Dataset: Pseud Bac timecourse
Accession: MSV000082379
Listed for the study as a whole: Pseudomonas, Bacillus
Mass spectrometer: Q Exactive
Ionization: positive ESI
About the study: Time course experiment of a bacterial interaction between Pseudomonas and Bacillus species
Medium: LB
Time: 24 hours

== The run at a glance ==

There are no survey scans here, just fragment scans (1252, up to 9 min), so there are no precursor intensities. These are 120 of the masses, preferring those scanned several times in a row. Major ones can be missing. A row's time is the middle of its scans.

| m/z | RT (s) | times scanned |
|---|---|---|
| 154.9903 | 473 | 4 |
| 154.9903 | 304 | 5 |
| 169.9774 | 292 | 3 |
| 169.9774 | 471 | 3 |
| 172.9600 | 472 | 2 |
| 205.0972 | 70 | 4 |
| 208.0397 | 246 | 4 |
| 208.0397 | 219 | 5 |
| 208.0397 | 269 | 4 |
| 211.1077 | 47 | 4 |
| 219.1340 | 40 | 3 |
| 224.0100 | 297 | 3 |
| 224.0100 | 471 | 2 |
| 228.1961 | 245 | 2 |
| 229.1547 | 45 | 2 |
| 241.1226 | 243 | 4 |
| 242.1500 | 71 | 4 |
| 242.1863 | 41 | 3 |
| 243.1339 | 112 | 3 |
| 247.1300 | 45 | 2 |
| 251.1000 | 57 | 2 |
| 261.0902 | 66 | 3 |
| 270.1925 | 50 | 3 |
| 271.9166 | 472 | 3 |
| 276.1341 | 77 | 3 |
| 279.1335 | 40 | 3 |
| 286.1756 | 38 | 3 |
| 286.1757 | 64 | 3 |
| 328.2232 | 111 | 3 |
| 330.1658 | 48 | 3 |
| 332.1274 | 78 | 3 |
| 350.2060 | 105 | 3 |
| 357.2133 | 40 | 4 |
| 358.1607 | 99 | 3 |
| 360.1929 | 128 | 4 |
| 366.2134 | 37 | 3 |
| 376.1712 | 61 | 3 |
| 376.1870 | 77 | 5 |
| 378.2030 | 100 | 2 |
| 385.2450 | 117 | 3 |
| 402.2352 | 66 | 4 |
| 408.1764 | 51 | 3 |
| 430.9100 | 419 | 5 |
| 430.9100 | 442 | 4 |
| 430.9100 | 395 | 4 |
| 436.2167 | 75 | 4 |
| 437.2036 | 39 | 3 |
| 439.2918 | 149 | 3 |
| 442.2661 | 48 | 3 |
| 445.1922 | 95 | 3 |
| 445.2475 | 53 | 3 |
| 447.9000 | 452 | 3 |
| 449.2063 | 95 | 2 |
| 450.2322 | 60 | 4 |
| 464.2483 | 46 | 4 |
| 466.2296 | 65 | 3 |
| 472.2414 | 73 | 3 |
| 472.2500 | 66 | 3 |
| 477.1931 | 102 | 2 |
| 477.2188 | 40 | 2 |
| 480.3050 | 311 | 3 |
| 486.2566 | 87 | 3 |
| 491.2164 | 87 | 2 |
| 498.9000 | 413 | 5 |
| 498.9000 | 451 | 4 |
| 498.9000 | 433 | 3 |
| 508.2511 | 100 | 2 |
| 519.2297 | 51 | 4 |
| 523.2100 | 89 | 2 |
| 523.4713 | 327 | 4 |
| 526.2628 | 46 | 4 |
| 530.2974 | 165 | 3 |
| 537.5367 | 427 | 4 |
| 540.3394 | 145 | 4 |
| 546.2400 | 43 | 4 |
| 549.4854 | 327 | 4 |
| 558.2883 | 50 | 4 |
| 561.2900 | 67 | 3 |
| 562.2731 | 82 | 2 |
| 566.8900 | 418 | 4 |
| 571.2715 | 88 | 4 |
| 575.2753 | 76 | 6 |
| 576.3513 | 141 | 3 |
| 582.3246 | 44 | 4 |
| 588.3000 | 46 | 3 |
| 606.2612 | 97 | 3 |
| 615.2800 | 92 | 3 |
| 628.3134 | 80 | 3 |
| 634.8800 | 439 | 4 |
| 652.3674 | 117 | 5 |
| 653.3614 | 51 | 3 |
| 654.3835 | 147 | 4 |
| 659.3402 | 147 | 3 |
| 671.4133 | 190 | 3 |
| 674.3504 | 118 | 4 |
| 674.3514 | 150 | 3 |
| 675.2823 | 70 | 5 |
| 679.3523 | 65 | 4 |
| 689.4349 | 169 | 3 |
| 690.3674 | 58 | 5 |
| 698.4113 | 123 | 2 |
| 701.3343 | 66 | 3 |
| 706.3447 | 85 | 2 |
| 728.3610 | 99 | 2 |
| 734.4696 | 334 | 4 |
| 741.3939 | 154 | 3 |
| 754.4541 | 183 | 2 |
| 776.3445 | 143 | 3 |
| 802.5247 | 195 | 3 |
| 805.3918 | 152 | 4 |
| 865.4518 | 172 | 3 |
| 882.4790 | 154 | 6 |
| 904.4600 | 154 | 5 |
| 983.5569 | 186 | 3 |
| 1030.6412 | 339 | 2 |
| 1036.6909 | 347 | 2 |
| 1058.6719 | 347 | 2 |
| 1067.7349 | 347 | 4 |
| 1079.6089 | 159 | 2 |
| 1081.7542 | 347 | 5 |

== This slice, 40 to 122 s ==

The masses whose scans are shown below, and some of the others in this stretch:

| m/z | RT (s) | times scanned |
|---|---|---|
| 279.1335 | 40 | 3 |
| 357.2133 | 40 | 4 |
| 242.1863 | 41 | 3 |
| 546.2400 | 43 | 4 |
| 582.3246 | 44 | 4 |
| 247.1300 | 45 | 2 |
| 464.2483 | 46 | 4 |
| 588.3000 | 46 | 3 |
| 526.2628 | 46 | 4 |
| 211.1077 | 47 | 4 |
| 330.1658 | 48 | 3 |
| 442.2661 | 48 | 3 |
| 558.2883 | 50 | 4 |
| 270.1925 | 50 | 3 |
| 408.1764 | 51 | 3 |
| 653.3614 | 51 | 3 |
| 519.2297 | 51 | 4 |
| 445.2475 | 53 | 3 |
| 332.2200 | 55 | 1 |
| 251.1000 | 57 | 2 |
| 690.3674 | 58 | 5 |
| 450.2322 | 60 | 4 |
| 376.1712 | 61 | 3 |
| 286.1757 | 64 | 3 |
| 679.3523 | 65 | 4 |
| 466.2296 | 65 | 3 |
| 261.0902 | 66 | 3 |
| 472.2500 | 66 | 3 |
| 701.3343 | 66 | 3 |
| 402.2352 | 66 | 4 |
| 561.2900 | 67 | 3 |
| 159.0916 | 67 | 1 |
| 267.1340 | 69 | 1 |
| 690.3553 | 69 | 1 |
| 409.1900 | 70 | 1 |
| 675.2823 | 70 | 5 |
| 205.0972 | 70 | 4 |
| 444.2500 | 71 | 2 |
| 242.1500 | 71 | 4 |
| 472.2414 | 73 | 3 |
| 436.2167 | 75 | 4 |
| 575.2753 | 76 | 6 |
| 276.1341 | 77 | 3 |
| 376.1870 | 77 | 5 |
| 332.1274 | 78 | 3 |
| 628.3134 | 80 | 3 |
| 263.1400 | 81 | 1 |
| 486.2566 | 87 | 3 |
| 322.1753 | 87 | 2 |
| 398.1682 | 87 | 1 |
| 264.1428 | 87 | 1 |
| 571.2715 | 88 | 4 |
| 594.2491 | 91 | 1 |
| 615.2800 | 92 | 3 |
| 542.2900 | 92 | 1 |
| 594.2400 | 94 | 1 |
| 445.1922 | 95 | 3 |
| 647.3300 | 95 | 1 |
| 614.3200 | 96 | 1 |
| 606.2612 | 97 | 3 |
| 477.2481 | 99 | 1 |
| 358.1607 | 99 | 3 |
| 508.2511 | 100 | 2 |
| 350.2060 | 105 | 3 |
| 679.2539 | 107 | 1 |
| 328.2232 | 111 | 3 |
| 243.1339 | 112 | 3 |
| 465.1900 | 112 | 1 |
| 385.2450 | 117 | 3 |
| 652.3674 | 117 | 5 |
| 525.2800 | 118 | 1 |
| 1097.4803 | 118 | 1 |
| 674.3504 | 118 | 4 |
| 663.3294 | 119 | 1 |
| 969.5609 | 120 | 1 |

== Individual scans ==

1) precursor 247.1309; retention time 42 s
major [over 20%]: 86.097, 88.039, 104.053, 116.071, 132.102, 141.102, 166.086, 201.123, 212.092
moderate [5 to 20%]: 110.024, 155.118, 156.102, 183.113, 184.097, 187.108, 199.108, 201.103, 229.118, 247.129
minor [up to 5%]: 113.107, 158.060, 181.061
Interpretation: Fragments with one fitting formula: 155.118 C8H15N2O+, 141.102 C7H13N2O+, 132.102 C6H14NO2+, 88.039 C3H6NO2+, 86.097 C5H12N+. Commonly read as 86.097 (leucine or isoleucine immonium), though other structures fit. No confident formula. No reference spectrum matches.

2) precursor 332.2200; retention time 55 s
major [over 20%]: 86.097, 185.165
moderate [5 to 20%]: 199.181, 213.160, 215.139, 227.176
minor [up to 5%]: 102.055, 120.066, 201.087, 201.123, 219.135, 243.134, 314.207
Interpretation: Tentatively Leu-Val-Thr, CC(C)CC(N)C(=O)NC(C(=O)NC(C(=O)O)C(C)O)C(C)C or a related isomer (C15H29N3O5, [M+H]+). (p = 0.51). Likely class: Polypeptides.
Ranked candidates for C15H29N3O5 [M+H]+: 0.09 Leu-Val-Thr, CC(C)CC(N)C(=O)NC(C(=O)NC(C(=O)O)C(C)O)C(C)C; 0.05 Val-Leu-Thr, CC(C)CC(NC(=O)C(N)C(C)C)C(=O)NC(C(=O)O)C(C)O; 0.04 Ile-Val-Thr, CCC(C)C(N)C(=O)NC(C(=O)NC(C(=O)O)C(C)O)C(C)C; 0.82 not listed

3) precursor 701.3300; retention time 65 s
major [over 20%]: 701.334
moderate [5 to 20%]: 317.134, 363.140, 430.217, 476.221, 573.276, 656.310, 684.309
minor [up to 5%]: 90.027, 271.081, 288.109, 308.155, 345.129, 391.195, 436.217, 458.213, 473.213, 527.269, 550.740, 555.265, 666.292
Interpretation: Losses from the precursor: CH3NO to 656.310. Tentative formulas, best first: C40H44F3N4O4+, score 0.52. The first would be C40H43F3N4O4 as [M+H]+. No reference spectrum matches.

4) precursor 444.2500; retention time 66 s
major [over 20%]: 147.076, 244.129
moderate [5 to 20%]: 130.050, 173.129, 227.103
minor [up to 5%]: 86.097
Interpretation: Fragments with one fitting formula: 173.129 C8H17N2O2+, 147.076 C5H11N2O3+, 130.050 C5H8NO3+. Tentative formulas, best first: C24H34N3O5+, score 0.76. The first would be C24H33N3O5 as [M+H]+. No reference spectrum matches.

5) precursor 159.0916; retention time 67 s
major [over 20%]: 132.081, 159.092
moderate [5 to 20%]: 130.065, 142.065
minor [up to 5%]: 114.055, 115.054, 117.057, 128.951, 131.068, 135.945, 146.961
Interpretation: Losses from the precursor: NH3 to 142.065, HCN to 132.081. Assigned ions: 142.065 C10H8N+, 132.081 C9H10N+, 130.065 C9H8N+, 115.054 C9H7+. Likely formula C10H10N2 ([M+H]+, ion C10H11N2+). (p = 0.81).
Ranked candidates for C10H10N2 [M+H]+: 0.15 1,2,3,4-tetrahydropyrrolo[2,3-b]indole, c1ccc2c3c([nH]c2c1)NCC3; 0.85 not listed

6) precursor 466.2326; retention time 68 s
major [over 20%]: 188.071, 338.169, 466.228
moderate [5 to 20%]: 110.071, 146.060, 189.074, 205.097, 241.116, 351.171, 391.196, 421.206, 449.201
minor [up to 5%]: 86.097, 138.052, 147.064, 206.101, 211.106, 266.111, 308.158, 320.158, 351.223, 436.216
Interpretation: Fragments with one fitting formula: 110.071 C5H8N3+, 86.097 C5H12N+. Commonly read as 110.071 (histidine immonium), though other structures fit. No confident formula. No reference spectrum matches.

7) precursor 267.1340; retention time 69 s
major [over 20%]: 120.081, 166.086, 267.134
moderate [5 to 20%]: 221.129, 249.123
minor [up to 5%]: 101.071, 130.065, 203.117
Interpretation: Losses from the precursor: CH2O2 to 221.129. Peaks explained: 249.123 C13H17N2O3+, 221.129 C12H17N2O2+, 166.086 C9H12NO2+, 120.081 C8H10N+. [M+H]+ of C13H18N2O4; probably H-Thr-Phe-OH, CC(O)C(N)C(=O)NC(Cc1ccccc1)C(=O)O or a near isomer. (p = 0.86)

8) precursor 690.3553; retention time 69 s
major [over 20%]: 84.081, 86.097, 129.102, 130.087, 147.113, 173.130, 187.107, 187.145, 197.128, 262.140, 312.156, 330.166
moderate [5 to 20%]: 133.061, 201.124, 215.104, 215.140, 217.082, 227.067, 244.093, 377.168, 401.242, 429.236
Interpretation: Fragments with one fitting formula: 147.113 C6H15N2O2+, 130.087 C6H12NO2+, 129.102 C6H13N2O+, 86.097 C5H12N+, 84.081 C5H10N+. Commonly read as 86.097 (leucine or isoleucine immonium), 84.081 (lysine or pipecolate immonium), though other structures fit. No confident formula. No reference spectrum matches.

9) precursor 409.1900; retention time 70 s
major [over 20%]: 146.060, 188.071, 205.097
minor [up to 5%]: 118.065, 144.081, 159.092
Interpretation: Tentative formulas, best first: C19H29N4O4S+, score 0.09. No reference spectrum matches.

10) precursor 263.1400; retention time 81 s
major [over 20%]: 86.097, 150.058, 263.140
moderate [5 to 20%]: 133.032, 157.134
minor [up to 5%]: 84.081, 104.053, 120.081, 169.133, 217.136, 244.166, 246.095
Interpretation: Fragments with one fitting formula: 157.134 C8H17N2O+, 86.097 C5H12N+. Commonly read as 86.097 (leucine or isoleucine immonium), though other structures fit. Tentative formulas, best first: C14H19N2O3+, score 0.22. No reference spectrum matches. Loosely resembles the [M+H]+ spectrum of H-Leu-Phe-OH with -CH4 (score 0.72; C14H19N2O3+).

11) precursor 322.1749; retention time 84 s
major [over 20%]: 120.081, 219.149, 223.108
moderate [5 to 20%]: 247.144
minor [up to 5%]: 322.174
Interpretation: [M+H]+ of C16H23N3O4; probably Val-Phe-Gly, CC(C)C(N)C(=O)NC(Cc1ccccc1)C(=O)NCC(=O)O or a near isomer. (p = 0.78)

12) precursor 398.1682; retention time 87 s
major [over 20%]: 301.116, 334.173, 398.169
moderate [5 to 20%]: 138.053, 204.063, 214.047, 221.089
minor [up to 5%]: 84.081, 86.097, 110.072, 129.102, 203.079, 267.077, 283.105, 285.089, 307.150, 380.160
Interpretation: Tentatively Pro-Tyr-Pro, O=C(NC(Cc1ccc(O)cc1)C(=O)N1CCCC1C(=O)O)C1CCCN1 or a related isomer (C19H25N3O5, [M+Na]+). This ion alone may not settle the call. (p = 0.69)

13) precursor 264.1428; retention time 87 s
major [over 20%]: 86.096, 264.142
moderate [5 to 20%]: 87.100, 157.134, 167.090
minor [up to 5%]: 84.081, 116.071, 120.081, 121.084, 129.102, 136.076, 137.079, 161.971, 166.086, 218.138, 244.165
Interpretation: Fragments with one fitting formula: 157.134 C8H17N2O+, 136.076 C8H10NO+, 129.102 C6H13N2O+, 86.096 C5H12N+, 84.081 C5H10N+. Commonly read as 86.096 (leucine or isoleucine immonium), though other structures fit. No confident formula. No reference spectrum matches.

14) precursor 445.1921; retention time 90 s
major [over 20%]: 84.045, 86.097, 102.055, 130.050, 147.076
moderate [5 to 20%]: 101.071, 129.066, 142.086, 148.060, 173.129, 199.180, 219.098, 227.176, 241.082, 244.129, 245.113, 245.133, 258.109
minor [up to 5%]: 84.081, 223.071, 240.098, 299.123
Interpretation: Reads as magnesium adduct ion (MgC16H36NO9Cl+). (p = 0.55)

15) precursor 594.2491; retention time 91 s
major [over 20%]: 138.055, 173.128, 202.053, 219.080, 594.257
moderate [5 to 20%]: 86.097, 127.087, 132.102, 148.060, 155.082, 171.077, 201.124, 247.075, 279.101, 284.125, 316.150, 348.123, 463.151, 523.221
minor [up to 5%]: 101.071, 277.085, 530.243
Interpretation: Fragments with one fitting formula: 173.128 C8H17N2O2+, 155.082 C7H11N2O2+, 138.055 C7H8NO2+, 132.102 C6H14NO2+, 86.097 C5H12N+. No confident formula. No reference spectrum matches.

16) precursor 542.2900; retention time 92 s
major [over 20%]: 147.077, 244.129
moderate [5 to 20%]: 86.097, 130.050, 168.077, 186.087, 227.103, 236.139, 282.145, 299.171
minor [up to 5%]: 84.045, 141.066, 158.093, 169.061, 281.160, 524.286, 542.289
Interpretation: Fragments with one fitting formula: 168.077 C7H10N3O2+, 147.077 C5H11N2O3+, 130.050 C5H8NO3+, 86.097 C5H12N+. Tentative formulas, best first: C26H44N3O7S+, score 0.33. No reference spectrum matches.

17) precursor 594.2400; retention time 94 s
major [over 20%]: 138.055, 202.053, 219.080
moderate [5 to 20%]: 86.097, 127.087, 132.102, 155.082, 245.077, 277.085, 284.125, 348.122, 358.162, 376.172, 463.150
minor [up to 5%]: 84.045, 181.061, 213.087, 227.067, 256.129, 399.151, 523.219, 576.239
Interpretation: Fragments with one fitting formula: 155.082 C7H11N2O2+, 138.055 C7H8NO2+, 132.102 C6H14NO2+, 127.087 C6H11N2O+, 86.097 C5H12N+. Commonly read as 86.097 (leucine or isoleucine immonium), though other structures fit. No confident formula. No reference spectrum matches.

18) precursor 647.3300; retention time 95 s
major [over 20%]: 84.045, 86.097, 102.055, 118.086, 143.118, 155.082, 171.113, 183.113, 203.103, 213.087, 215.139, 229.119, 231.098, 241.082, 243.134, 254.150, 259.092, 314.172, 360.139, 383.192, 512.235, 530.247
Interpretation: Fragments with one fitting formula: 171.113 C8H15N2O2+, 143.118 C7H15N2O+, 118.086 C5H12NO2+, 86.097 C5H12N+, 84.045 C4H6NO+. Commonly read as 86.097 (leucine or isoleucine immonium), 84.045 (glutamate or glutamine fragment), though other structures fit. Tentative formulas, best first: C30H52N2O11P+, score 0.09. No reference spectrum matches.

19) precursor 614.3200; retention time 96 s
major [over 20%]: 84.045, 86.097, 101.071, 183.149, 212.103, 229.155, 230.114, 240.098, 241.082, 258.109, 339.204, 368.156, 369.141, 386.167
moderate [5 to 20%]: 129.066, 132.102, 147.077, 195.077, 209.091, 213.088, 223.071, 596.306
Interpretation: Fragments with one fitting formula: 147.077 C5H11N2O3+, 132.102 C6H14NO2+, 101.071 C4H9N2O+, 86.097 C5H12N+, 84.045 C4H6NO+. Commonly read as 86.097 (leucine or isoleucine immonium), 84.045 (glutamate or glutamine fragment), though other structures fit. Tentative formulas, best first: C31H44N5O8+, score 0.12. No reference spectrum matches.

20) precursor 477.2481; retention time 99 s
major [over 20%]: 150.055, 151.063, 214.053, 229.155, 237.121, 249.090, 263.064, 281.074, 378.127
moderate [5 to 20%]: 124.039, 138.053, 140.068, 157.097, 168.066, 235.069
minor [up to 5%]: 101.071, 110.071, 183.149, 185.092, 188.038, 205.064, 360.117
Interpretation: Ion formula probably C22H38KN4O5+. This ion alone may not settle the call. (p = 0.62)

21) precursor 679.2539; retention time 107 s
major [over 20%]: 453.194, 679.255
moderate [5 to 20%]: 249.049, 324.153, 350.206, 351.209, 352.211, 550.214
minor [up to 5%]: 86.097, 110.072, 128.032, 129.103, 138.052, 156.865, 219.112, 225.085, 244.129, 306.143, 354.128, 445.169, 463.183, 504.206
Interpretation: Fragments: 350.206 C16H29N3NaO4+, 129.103 C6H13N2O+, 86.097 C5H12N+. Ion formula probably C27H40N6NaO13+. (p = 0.66)

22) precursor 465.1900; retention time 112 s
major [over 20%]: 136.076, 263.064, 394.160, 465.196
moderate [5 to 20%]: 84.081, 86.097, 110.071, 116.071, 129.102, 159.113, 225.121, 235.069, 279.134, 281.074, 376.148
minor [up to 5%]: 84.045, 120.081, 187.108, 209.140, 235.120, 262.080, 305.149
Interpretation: Fragments with one fitting formula: 136.076 C8H10NO+, 129.102 C6H13N2O+, 116.071 C5H10NO2+, 110.071 C5H8N3+, 86.097 C5H12N+. Commonly read as 136.076 (tyrosine immonium), 110.071 (histidine immonium), 86.097 (leucine or isoleucine immonium), though other structures fit. No confident formula. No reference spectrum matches.

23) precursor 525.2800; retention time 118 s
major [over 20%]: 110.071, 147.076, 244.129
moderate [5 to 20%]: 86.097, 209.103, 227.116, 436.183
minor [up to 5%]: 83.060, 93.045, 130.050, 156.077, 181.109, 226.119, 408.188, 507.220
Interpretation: Fragments with one fitting formula: 147.076 C5H11N2O3+, 110.071 C5H8N3+, 86.097 C5H12N+. Commonly read as 110.071 (histidine immonium), 86.097 (leucine or isoleucine immonium), though other structures fit. No confident formula. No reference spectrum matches.

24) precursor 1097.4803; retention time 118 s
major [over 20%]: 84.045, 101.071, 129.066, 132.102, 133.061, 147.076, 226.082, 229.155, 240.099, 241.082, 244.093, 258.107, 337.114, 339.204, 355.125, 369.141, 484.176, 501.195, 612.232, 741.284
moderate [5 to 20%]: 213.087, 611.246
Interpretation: Fragments with one fitting formula: 147.076 C5H11N2O3+, 132.102 C6H14NO2+, 129.066 C5H9N2O2+, 101.071 C4H9N2O+, 84.045 C4H6NO+. Commonly read as 84.045 (glutamate or glutamine fragment), though other structures fit. No confident formula. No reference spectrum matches.

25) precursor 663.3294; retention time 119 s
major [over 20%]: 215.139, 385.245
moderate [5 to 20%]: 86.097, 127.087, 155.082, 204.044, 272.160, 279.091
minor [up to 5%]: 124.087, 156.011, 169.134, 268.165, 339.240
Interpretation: Ion formula probably C29H44N9O9+. The selected precursor is its M+1 isotope peak. (p = 0.62)

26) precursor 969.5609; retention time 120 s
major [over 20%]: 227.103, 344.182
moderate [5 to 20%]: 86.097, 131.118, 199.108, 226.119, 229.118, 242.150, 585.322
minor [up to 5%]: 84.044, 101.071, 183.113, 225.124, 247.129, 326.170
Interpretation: Fragments with one fitting formula: 131.118 C6H15N2O+, 86.097 C5H12N+. No confident formula. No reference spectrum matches.

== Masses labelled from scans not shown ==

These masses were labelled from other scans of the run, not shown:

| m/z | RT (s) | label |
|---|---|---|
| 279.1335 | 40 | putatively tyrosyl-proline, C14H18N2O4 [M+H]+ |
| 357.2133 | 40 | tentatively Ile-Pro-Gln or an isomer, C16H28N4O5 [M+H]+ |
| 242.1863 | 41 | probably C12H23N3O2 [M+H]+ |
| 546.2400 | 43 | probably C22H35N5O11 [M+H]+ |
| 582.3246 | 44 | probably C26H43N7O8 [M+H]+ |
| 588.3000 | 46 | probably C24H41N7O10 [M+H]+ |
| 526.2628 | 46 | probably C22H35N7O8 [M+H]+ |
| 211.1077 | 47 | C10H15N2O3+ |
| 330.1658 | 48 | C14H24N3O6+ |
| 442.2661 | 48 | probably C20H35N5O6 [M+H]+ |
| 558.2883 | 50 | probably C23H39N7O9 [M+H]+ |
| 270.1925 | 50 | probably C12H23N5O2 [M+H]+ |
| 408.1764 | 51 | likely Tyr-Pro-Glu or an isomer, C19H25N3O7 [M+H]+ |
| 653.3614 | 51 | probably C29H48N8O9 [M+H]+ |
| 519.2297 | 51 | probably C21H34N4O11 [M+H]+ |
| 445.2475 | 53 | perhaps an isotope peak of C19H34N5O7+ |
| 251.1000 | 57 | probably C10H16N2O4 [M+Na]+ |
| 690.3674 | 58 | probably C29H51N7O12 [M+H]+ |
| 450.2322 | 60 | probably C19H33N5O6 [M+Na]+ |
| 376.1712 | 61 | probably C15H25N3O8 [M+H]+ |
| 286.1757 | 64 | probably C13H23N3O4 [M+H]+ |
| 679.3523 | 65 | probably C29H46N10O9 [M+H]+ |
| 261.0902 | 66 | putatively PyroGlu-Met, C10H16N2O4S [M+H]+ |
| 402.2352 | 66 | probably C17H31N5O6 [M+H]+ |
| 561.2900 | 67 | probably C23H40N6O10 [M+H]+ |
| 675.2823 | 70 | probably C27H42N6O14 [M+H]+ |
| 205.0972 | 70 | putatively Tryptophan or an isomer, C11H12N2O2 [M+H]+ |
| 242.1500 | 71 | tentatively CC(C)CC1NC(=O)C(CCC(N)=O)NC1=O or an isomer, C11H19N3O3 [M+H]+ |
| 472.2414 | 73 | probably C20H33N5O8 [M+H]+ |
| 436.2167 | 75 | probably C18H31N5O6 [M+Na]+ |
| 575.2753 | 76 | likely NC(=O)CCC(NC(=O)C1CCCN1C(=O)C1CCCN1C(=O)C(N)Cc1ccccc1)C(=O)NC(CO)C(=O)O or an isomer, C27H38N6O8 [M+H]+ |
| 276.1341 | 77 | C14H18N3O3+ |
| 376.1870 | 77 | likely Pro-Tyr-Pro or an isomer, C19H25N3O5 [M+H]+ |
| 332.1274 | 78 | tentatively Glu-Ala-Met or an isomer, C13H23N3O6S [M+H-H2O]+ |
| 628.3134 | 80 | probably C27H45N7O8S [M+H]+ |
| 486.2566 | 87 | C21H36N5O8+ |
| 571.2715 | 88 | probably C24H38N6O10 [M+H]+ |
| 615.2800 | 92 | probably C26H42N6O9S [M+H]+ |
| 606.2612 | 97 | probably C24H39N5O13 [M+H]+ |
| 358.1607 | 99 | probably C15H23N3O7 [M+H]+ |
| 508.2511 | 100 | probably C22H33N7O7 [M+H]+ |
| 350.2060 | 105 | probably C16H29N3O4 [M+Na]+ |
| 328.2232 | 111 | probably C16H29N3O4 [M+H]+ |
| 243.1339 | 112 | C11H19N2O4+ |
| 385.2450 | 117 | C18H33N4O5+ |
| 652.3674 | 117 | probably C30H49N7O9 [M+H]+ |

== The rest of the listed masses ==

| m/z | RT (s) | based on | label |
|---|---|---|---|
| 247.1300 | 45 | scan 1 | no label |
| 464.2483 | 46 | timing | probably [M+Na]+ of the molecule that gives 442.2661 (C20H35N5O6) |
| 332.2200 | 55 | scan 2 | tentatively Leu-Val-Thr or an isomer, C15H29N3O5 [M+H]+ |
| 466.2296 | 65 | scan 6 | no label |
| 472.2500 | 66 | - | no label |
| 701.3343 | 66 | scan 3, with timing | probably [M+Na]+ of the molecule that gives 679.3523 (C29H46N10O9) |
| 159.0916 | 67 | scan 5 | probably C10H10N2 [M+H]+ |
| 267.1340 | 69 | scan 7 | likely H-Thr-Phe-OH or an isomer, C13H18N2O4 [M+H]+ |
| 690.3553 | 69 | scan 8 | no label |
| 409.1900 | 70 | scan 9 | no label |
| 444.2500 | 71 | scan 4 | no label |
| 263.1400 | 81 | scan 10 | no label |
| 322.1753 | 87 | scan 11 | likely Val-Phe-Gly or an isomer, C16H23N3O4 [M+H]+ |
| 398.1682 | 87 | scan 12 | tentatively Pro-Tyr-Pro or an isomer, C19H25N3O5 [M+Na]+ |
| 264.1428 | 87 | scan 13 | no label |
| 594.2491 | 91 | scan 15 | no label |
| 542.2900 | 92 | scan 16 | no label |
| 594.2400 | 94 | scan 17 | no label |
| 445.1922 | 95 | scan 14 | probably a magnesium adduct ion |
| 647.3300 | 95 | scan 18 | no label |
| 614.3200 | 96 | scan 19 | no label |
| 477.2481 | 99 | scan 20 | tentatively C22H38KN4O5+ |
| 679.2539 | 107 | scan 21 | tentatively C27H40N6NaO13+ |
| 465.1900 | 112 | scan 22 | no label |
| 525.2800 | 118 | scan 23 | no label |
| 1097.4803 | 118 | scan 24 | no label |
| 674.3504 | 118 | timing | probably [M+Na]+ of the molecule that gives 652.3674 (C30H49N7O9) |
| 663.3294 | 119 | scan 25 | perhaps an isotope peak of C29H44N9O9+ |
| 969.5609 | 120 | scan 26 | no label |

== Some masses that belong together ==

- At 48 s, 2 masses probably come from one molecule, C20H35N5O6: 442.2661 [M+H]+ and 464.2483 [M+Na]+.
- At 65 s, 2 masses probably come from one molecule, C29H46N10O9: 679.3523 [M+H]+ and 701.3343 [M+Na]+.
- At 117 s, 2 masses probably come from one molecule, C30H49N7O9: 652.3674 [M+H]+ and 674.3504 [M+Na]+.